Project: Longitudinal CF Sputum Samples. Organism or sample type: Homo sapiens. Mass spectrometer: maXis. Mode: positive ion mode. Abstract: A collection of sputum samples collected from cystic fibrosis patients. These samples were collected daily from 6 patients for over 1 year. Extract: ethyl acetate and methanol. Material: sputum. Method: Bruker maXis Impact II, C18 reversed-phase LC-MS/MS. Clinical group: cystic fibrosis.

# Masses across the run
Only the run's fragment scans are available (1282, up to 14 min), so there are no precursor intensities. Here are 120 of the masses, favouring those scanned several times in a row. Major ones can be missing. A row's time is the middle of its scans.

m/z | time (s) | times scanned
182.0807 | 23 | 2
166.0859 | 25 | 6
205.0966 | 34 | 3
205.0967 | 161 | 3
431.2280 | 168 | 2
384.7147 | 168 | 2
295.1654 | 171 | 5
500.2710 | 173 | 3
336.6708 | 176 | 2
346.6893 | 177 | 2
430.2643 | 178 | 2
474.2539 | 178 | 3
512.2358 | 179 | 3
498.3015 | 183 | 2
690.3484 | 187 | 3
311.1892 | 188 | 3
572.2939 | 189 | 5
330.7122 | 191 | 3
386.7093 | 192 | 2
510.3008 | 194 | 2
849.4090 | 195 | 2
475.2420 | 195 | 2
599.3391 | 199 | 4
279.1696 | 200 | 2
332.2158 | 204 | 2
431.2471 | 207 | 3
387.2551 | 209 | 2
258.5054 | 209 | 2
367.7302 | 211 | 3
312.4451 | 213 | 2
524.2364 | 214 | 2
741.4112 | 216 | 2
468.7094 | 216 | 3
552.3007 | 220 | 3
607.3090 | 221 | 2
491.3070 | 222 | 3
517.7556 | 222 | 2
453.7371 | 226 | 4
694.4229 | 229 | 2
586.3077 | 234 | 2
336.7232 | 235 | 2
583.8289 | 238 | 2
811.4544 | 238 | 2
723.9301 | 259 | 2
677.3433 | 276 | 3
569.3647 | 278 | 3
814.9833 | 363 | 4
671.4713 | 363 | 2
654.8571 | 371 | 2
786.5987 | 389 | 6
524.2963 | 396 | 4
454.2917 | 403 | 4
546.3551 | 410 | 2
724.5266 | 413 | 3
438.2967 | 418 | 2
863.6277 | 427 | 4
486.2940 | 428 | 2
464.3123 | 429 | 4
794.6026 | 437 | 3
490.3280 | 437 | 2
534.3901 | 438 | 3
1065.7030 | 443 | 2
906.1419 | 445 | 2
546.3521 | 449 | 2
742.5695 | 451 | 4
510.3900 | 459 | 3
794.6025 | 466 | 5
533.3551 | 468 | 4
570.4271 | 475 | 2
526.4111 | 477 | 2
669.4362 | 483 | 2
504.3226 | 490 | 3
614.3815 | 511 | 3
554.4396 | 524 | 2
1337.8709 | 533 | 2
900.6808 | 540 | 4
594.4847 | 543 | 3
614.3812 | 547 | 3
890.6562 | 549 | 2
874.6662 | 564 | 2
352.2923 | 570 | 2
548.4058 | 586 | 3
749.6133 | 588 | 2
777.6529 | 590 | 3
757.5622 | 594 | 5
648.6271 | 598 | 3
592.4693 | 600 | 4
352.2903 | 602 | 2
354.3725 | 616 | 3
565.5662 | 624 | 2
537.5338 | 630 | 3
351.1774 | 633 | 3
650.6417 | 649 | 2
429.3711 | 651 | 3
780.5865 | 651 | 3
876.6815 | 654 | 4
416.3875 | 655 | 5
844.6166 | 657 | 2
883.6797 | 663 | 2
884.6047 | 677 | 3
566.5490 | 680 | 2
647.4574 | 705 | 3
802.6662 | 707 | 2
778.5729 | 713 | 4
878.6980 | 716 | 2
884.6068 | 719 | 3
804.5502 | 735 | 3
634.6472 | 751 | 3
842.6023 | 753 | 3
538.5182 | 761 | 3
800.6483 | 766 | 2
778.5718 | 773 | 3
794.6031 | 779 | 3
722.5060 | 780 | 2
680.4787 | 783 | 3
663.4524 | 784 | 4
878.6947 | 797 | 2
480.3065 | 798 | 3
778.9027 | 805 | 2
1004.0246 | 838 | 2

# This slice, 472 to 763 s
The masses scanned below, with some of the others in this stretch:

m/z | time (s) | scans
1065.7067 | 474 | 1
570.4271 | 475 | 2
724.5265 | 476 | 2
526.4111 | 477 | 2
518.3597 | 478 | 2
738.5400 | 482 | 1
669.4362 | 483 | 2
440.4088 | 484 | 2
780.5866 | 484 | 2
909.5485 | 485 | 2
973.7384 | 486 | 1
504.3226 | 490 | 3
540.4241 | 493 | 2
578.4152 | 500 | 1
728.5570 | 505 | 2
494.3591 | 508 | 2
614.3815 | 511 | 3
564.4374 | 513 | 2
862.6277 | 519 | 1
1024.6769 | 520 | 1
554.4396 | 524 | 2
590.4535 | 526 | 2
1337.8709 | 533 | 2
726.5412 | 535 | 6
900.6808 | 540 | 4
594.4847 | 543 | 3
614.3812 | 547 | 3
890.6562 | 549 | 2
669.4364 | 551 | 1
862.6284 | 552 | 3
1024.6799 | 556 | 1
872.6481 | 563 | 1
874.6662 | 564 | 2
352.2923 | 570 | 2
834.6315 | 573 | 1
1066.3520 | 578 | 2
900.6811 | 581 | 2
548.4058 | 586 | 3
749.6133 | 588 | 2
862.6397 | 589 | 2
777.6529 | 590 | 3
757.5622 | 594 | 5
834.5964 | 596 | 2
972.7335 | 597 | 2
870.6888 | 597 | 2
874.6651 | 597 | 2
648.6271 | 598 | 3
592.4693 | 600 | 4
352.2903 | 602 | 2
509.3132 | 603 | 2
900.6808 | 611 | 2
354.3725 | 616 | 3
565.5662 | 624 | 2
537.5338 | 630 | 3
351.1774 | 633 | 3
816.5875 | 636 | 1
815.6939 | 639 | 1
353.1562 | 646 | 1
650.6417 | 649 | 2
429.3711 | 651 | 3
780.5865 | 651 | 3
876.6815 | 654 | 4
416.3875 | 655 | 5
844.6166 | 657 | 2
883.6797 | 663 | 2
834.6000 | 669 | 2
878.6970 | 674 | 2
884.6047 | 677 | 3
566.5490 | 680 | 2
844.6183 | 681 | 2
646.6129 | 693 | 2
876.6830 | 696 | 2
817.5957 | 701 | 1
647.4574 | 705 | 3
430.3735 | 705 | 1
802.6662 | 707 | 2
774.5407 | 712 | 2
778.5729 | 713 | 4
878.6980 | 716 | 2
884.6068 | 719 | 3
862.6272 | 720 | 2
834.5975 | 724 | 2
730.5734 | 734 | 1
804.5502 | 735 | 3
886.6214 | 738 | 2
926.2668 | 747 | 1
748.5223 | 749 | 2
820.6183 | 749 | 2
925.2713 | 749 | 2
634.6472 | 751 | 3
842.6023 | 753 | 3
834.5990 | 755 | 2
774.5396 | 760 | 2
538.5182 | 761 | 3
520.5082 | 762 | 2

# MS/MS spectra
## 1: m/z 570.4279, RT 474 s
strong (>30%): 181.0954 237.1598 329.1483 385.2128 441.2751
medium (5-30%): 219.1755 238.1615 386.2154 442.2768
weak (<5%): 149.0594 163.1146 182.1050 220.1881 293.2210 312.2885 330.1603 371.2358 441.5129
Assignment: Tentative composition C34H56N3O4+. This ion alone may not settle the call. (p = 0.56).
Assigned peaks: 441.2751: C26H37N2O4+ loss of C8H19N; 385.2128: C22H29N2O4+ loss of C12H27N; 329.1483: C18H21N2O4+; 237.1598: C13H21N2O2+

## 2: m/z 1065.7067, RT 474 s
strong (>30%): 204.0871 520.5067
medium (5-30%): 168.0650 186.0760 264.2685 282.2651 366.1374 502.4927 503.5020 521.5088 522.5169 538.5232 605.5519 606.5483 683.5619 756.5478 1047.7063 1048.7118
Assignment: Tentative composition C54H101N2O18+. A better scan would help confirm this.

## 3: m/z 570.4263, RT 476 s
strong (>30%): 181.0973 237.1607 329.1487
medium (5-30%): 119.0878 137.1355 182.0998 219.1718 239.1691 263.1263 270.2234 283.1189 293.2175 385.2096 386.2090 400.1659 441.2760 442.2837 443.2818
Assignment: Tentative composition C34H56N3O4+. This ion alone may not settle the call. (p = 0.71).
Assigned peaks: 442.2837: C26H38N2O4+•; 441.2760: C26H37N2O4+ loss of C8H19N; 329.1487: C18H21N2O4+; 219.1718: C13H21N3+•; 181.0973: C9H13N2O2+

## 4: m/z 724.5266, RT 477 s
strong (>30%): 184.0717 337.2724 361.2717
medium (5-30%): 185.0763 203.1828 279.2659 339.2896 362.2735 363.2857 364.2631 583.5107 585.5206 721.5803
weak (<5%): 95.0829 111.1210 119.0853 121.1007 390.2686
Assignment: Ion formula C41H75NO7P+; adduct and structure open.

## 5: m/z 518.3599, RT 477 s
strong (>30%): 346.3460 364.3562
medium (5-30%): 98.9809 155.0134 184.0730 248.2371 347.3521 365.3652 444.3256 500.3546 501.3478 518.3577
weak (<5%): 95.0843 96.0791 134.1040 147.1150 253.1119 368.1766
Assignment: Tentative composition C27H53NO6P+. A better scan would help confirm this. (p = 0.81).
Assigned peaks: 518.3577: precursor; 364.3562: C24H46NO+ loss of C3H7O5P; 346.3460: C24H44N+ loss of C3H9O6P; 248.2371: C17H30N+

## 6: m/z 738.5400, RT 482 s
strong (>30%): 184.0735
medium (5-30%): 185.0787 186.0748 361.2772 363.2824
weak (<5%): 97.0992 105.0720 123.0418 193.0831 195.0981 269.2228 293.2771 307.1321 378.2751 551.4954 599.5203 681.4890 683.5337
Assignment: Lipid: PC O-34:5 (C42H76NO7P, [M+H]+).
Assigned peaks: 378.2751: C19H41NO4P+; 361.2772: C26H35N+•

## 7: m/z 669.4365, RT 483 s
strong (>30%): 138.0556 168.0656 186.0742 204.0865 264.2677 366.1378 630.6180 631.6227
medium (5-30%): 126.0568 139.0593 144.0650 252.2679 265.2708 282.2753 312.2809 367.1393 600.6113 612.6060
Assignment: Fragments with one fitting formula: 168.0656 C8H10NO3+, 144.0650 C6H10NO3+.

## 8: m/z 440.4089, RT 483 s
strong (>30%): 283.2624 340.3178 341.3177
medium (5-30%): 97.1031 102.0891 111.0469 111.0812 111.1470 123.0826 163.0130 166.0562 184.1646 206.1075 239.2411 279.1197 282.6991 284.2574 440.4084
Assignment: Ion formula C27H54NO3+; adduct and structure open. A better scan would help confirm this.

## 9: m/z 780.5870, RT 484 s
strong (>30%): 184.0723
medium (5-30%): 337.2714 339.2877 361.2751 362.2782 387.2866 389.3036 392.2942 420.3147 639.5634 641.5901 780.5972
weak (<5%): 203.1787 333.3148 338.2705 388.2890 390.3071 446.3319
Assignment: Tentative composition C45H83NO7P+. (p = 0.87). Class: Glycerophospholipids. A better scan would help confirm this.
Assigned peaks: 780.5972: precursor; 392.2942: C27H38NO+; 389.3036: C25H41O3+; 339.2877: C21H39O3+

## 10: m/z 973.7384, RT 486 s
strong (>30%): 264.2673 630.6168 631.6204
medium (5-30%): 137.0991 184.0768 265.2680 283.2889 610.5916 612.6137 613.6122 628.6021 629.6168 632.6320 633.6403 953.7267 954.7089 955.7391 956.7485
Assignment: Probably Hex2Cer 42:2;O2, C54H101NO13, as [M+H]+. The selected precursor is its M+1 isotope peak. (p = 0.81)

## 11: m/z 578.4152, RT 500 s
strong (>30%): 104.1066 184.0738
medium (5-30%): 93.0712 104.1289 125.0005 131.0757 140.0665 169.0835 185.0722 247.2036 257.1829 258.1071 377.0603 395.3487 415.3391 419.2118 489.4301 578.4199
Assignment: lysophosphatidylcholine; LPC 22:1; C30H60NO7P; [M+H]+.
Assigned peaks: 578.4199: precursor; 125.0005: C2H6O4P+; 104.1066: C5H14NO+

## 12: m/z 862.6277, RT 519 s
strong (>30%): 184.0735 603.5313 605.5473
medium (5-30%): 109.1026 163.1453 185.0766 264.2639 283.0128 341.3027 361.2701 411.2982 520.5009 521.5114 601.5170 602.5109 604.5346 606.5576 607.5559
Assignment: Level 3: PC 42:6 | C50H88NO8P | [M+H]+.
Assigned peaks: 606.5576: C35H77NO4P+; 605.5473: C39H73O4+; 601.5170: C39H69O4+

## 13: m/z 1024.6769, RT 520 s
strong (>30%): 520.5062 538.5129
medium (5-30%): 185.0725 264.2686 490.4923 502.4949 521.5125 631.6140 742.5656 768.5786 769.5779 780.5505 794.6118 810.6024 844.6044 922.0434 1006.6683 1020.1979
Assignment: C52H98NO18+; most likely C52H97NO18 as [M+H]+. No structure assigned. Much of the strong signal is not assigned to this ion.

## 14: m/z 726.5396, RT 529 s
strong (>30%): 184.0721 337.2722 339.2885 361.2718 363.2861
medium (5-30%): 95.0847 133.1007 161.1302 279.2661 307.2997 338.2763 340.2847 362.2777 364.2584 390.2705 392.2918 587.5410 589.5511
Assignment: C41H77NO7P+; most likely C41H76NO7P as [M+H]+. No structure assigned. (p = 0.96). Class: Glycerophospholipids.
Assigned peaks: 587.5410: C39H71O3+ loss of C2H6NO4P; 392.2918: C20H43NO4P+; 340.2847: C20H38NO3+; 339.2885: C21H39O3+; 337.2722: C21H37O3+; 307.2997: C21H39O+; 133.1007: C10H13+; 95.0847: C7H11+

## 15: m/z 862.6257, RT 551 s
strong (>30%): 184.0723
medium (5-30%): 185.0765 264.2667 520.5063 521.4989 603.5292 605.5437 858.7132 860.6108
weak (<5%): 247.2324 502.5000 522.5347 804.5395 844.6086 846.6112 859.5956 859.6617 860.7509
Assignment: Lipid: PC 42:6 (C50H88NO8P, [M+H]+).
Assigned peaks: 520.5063: C34H66NO2+

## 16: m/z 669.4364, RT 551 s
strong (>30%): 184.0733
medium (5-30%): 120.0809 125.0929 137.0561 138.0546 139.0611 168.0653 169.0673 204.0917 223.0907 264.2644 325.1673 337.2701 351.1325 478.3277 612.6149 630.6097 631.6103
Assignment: Fragments with one fitting formula: 168.0653 C8H10NO3+, 139.0611 C5H7N4O+, 138.0546 C7H8NO2+, 120.0809 C8H10N+.

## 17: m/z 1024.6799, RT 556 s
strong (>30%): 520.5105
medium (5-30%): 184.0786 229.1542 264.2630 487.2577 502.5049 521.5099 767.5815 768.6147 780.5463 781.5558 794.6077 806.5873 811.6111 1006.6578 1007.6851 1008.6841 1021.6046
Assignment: Tentative composition C52H98NO18+. The call may need more than this one scan. Much of the strong signal is not assigned to this ion.

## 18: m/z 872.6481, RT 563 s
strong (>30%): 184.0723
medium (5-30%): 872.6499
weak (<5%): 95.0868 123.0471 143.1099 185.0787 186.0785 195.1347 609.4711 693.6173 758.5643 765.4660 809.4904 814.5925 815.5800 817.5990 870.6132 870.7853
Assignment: ether phosphatidylcholine; PC O-44:8; C52H90NO7P; [M+H]+. Sum composition; the individual chains are not resolved.

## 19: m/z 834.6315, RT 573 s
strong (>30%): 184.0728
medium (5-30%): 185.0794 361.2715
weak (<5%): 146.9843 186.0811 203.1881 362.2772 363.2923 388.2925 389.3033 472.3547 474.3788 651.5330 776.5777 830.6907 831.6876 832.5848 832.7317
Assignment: The ion is best explained as C49H89NO7P+.
Assigned peaks: 389.3033: C25H41O3+

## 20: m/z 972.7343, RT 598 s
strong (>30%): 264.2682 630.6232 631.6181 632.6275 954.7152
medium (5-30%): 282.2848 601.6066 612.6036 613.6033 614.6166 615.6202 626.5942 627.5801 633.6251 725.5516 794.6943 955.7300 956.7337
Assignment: Ion formula C54H102NO13+; adduct and structure open. A better scan would help confirm this.

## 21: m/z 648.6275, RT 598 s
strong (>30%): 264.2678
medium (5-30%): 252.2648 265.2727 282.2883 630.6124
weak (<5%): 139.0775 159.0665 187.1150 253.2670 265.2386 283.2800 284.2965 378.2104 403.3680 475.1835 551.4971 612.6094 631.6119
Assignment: C42H82NO3+; most likely C42H81NO3 as [M+H]+. No structure assigned. A better scan would help confirm this. (p = 0.89).
Assigned peaks: 264.2678: C18H34N+

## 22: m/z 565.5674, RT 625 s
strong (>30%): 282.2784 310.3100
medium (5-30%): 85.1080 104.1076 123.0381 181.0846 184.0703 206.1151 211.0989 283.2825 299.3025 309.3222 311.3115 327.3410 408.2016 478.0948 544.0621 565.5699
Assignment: Tentatively N-[2-(hexadecanoylamino)ethyl]octadecanamide, CCCCCCCCCCCCCCCCCC(=O)NCCNC(=O)CCCCCCCCCCCCCCC or a related isomer (C36H72N2O2, [M+H]+). A better scan would help confirm this. (p = 0.68).
Assigned peaks: 565.5699: precursor; 310.3100: C20H40NO+; 282.2784: C18H36NO+; 104.1076: C5H14NO+

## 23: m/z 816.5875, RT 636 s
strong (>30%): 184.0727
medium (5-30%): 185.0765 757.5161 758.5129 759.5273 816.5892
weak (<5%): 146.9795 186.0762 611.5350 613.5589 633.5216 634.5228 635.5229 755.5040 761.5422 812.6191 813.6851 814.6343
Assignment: Tentative composition C46H84NNaO7P+. (p = 0.66). Class: Glycerophospholipids.
Assigned peaks: 816.5892: precursor; 759.5273: C43H77NaO7P+ loss of C3H7N; 757.5161: C43H75NaO7P+ loss of C3H9N

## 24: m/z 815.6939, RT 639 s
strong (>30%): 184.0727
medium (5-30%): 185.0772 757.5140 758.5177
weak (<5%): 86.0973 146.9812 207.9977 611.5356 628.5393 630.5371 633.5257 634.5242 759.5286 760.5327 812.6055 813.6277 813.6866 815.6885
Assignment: C47H96N2O6P+; most likely C47H95N2O6P as [M+H]+. No structure assigned. (p = 0.95)

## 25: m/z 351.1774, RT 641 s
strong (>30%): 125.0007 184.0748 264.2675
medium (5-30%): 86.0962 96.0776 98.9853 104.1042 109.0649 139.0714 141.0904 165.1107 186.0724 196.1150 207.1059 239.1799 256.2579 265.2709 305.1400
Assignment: Fragments with one fitting formula: 109.0649 C7H9O+, 86.0962 C5H12N+.

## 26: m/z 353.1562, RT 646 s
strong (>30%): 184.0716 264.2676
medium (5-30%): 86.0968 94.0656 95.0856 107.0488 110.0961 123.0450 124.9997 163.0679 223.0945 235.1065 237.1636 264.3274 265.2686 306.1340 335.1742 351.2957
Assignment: Fragments with one fitting formula: 110.0961 C7H12N+, 107.0488 C7H7O+, 95.0856 C7H11+, 94.0656 C6H8N+, 86.0968 C5H12N+.

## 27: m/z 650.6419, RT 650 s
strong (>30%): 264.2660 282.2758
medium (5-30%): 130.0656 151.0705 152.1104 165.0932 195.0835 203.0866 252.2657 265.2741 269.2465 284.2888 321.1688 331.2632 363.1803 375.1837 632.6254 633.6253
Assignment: Ion formula C42H84NO3+; adduct and structure open.

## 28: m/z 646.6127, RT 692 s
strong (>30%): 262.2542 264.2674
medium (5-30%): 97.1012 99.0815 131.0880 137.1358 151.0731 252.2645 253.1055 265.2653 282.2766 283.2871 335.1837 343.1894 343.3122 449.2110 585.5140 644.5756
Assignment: C42H80NO3+; most likely C42H79NO3 as [M+H]+. No structure assigned. (p = 0.81). Class: Sphingolipids.
Assigned peaks: 264.2674: C18H34N+; 97.1012: C7H13+

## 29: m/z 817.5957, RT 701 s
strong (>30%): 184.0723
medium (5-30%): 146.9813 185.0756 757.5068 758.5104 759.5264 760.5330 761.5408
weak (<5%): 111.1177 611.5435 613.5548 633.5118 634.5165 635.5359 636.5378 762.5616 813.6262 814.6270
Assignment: Tentative composition C48H83NO7P+. The selected precursor is its M+1 isotope peak. (p = 0.51)

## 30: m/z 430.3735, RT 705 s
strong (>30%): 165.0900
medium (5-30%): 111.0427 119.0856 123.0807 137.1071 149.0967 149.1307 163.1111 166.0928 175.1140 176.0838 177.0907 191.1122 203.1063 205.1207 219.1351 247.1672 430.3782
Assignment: Tentative composition C29H49O2+. The selected precursor is its M+1 isotope peak. (p = 0.80)

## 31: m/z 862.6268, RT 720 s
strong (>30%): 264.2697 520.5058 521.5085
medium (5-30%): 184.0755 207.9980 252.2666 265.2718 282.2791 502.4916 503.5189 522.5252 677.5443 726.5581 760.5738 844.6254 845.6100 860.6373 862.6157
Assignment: Tentative composition C46H88NO13+. A better scan would help confirm this.

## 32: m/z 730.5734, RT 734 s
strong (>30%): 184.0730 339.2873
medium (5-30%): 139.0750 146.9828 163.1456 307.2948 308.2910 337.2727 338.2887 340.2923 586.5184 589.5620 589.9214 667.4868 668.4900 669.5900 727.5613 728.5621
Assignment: Ion formula C41H81NO7P+; adduct and structure open.

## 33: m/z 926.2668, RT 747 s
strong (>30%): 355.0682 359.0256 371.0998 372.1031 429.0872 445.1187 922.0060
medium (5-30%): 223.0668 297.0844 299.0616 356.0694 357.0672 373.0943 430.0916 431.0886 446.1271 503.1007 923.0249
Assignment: Likely siloxane background ion. (p = 0.95)

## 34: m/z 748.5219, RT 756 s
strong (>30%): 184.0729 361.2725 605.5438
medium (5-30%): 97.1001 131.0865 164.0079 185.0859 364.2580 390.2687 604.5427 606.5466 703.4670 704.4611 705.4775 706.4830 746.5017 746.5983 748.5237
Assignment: Tentative composition C43H75NO7P+. A better scan would help confirm this. (p = 0.70).
Assigned peaks: 748.5237: precursor; 703.4670: C41H68O7P+ loss of C2H7N; 604.5427: C42H70NO+ loss of CH5O6P; 361.2725: C23H37O3+; 97.1001: C7H13+

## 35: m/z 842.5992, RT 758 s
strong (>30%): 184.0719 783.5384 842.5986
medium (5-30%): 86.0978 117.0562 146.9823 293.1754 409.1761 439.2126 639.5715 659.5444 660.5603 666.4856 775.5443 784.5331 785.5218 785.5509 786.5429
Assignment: Tentative composition C48H86NNaO7P+. This ion alone may not settle the call.

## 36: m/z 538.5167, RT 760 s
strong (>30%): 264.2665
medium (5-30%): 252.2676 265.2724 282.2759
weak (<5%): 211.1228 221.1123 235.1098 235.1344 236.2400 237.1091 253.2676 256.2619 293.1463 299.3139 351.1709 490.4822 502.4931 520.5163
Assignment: Tentative composition C34H68NO3+. This ion alone may not settle the call.

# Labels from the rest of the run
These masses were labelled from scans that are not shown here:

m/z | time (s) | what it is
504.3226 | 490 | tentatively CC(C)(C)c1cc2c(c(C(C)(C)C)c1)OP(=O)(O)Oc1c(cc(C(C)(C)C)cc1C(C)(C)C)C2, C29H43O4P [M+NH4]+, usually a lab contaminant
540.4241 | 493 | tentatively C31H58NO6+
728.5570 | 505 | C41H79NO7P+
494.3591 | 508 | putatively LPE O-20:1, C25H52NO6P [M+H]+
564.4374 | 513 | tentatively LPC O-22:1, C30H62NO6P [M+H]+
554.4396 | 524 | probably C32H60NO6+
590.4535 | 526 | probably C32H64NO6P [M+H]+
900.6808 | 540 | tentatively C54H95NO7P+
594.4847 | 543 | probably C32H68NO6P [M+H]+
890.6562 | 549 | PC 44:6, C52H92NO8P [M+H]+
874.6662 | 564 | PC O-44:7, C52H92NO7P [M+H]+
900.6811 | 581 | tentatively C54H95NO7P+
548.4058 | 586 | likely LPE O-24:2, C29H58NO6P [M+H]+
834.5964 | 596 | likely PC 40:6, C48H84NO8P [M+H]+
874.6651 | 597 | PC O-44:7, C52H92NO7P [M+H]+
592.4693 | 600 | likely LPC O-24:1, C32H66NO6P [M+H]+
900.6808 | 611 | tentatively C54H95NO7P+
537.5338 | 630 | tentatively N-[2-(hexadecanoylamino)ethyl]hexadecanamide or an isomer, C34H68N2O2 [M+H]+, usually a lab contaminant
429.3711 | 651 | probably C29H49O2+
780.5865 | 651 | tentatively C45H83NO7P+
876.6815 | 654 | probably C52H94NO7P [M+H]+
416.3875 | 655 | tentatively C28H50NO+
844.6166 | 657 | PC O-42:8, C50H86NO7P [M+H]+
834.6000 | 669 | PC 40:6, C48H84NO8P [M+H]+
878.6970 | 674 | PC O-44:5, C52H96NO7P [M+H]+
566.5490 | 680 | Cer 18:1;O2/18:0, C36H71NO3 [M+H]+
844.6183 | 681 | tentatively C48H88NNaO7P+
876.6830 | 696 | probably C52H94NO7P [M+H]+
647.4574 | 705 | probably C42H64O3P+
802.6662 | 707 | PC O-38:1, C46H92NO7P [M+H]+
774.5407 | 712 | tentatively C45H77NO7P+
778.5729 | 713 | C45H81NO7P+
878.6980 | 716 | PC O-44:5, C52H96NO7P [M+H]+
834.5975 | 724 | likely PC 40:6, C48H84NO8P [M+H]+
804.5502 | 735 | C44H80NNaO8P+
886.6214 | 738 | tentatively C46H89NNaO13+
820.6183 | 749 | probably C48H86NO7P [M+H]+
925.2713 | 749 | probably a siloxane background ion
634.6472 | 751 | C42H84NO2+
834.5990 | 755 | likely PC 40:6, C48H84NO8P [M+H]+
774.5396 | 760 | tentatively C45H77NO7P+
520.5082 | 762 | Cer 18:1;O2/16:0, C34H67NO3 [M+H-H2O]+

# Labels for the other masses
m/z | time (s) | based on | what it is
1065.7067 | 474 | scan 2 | tentatively C54H101N2O18+
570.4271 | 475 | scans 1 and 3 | tentatively C34H56N3O4+
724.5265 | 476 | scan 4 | probably C41H75NO7P+
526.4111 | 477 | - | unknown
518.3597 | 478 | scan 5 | tentatively C27H53NO6P+
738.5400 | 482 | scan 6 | PC O-34:5, C42H76NO7P [M+H]+
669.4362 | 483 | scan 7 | unknown
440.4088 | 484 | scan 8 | probably C27H54NO3+
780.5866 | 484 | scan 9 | tentatively C45H83NO7P+
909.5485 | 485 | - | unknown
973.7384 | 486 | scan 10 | perhaps an isotope peak of C54H102NO13+
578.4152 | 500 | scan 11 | LPC 22:1, C30H60NO7P [M+H]+
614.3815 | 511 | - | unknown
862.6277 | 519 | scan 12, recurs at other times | PC 42:6, C50H88NO8P [M+H]+ (perhaps background, or a peak's tail)
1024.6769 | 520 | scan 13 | probably C52H97NO18 [M+H]+ (the spectrum may be mixed)
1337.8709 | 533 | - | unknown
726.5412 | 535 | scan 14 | probably C41H76NO7P [M+H]+
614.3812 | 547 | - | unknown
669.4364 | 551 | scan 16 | unknown
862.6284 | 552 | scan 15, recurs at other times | PC 42:6, C50H88NO8P [M+H]+ (perhaps background, or a peak's tail)
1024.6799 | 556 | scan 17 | tentatively C52H98NO18+ (the spectrum may be mixed)
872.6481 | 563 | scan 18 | PC O-44:8, C52H90NO7P [M+H]+
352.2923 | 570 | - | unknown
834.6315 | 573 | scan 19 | C49H89NO7P+
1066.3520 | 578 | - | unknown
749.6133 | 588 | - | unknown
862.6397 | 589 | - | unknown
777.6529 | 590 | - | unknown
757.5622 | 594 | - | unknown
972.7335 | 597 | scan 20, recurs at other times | probably C54H102NO13+ (perhaps background, or a peak's tail)
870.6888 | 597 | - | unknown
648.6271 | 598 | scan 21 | probably C42H81NO3 [M+H]+
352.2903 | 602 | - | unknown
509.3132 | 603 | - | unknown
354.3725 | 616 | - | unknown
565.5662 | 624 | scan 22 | tentatively N-[2-(hexadecanoylamino)ethyl]octadecanamide or an isomer, C36H72N2O2 [M+H]+, usually a lab contaminant
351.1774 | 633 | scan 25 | unknown
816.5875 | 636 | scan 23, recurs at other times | tentatively C46H84NNaO7P+ (perhaps background, or a peak's tail)
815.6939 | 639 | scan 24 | probably C47H95N2O6P [M+H]+
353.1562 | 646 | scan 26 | unknown
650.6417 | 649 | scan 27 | probably C42H84NO3+
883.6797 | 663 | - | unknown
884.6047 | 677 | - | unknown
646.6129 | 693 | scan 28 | probably C42H79NO3 [M+H]+
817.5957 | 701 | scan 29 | perhaps an isotope peak of C48H83NO7P+
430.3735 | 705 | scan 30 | perhaps an isotope peak of C29H49O2+
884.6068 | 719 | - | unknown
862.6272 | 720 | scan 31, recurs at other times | tentatively C46H88NO13+ (perhaps background, or a peak's tail)
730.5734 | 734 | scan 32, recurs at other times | probably C41H81NO7P+ (perhaps background, or a peak's tail)
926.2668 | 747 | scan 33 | probably a siloxane background ion
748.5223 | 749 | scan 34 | tentatively C43H75NO7P+
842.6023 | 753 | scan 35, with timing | probably [M+Na]+ of the molecule that gives 820.6183 (C48H86NO7P)
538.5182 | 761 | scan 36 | tentatively C34H68NO3+

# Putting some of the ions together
- At 749 s, 2 masses probably come from one molecule, C48H86NO7P: 820.6183 [M+H]+ and 842.6023 [M+Na]+.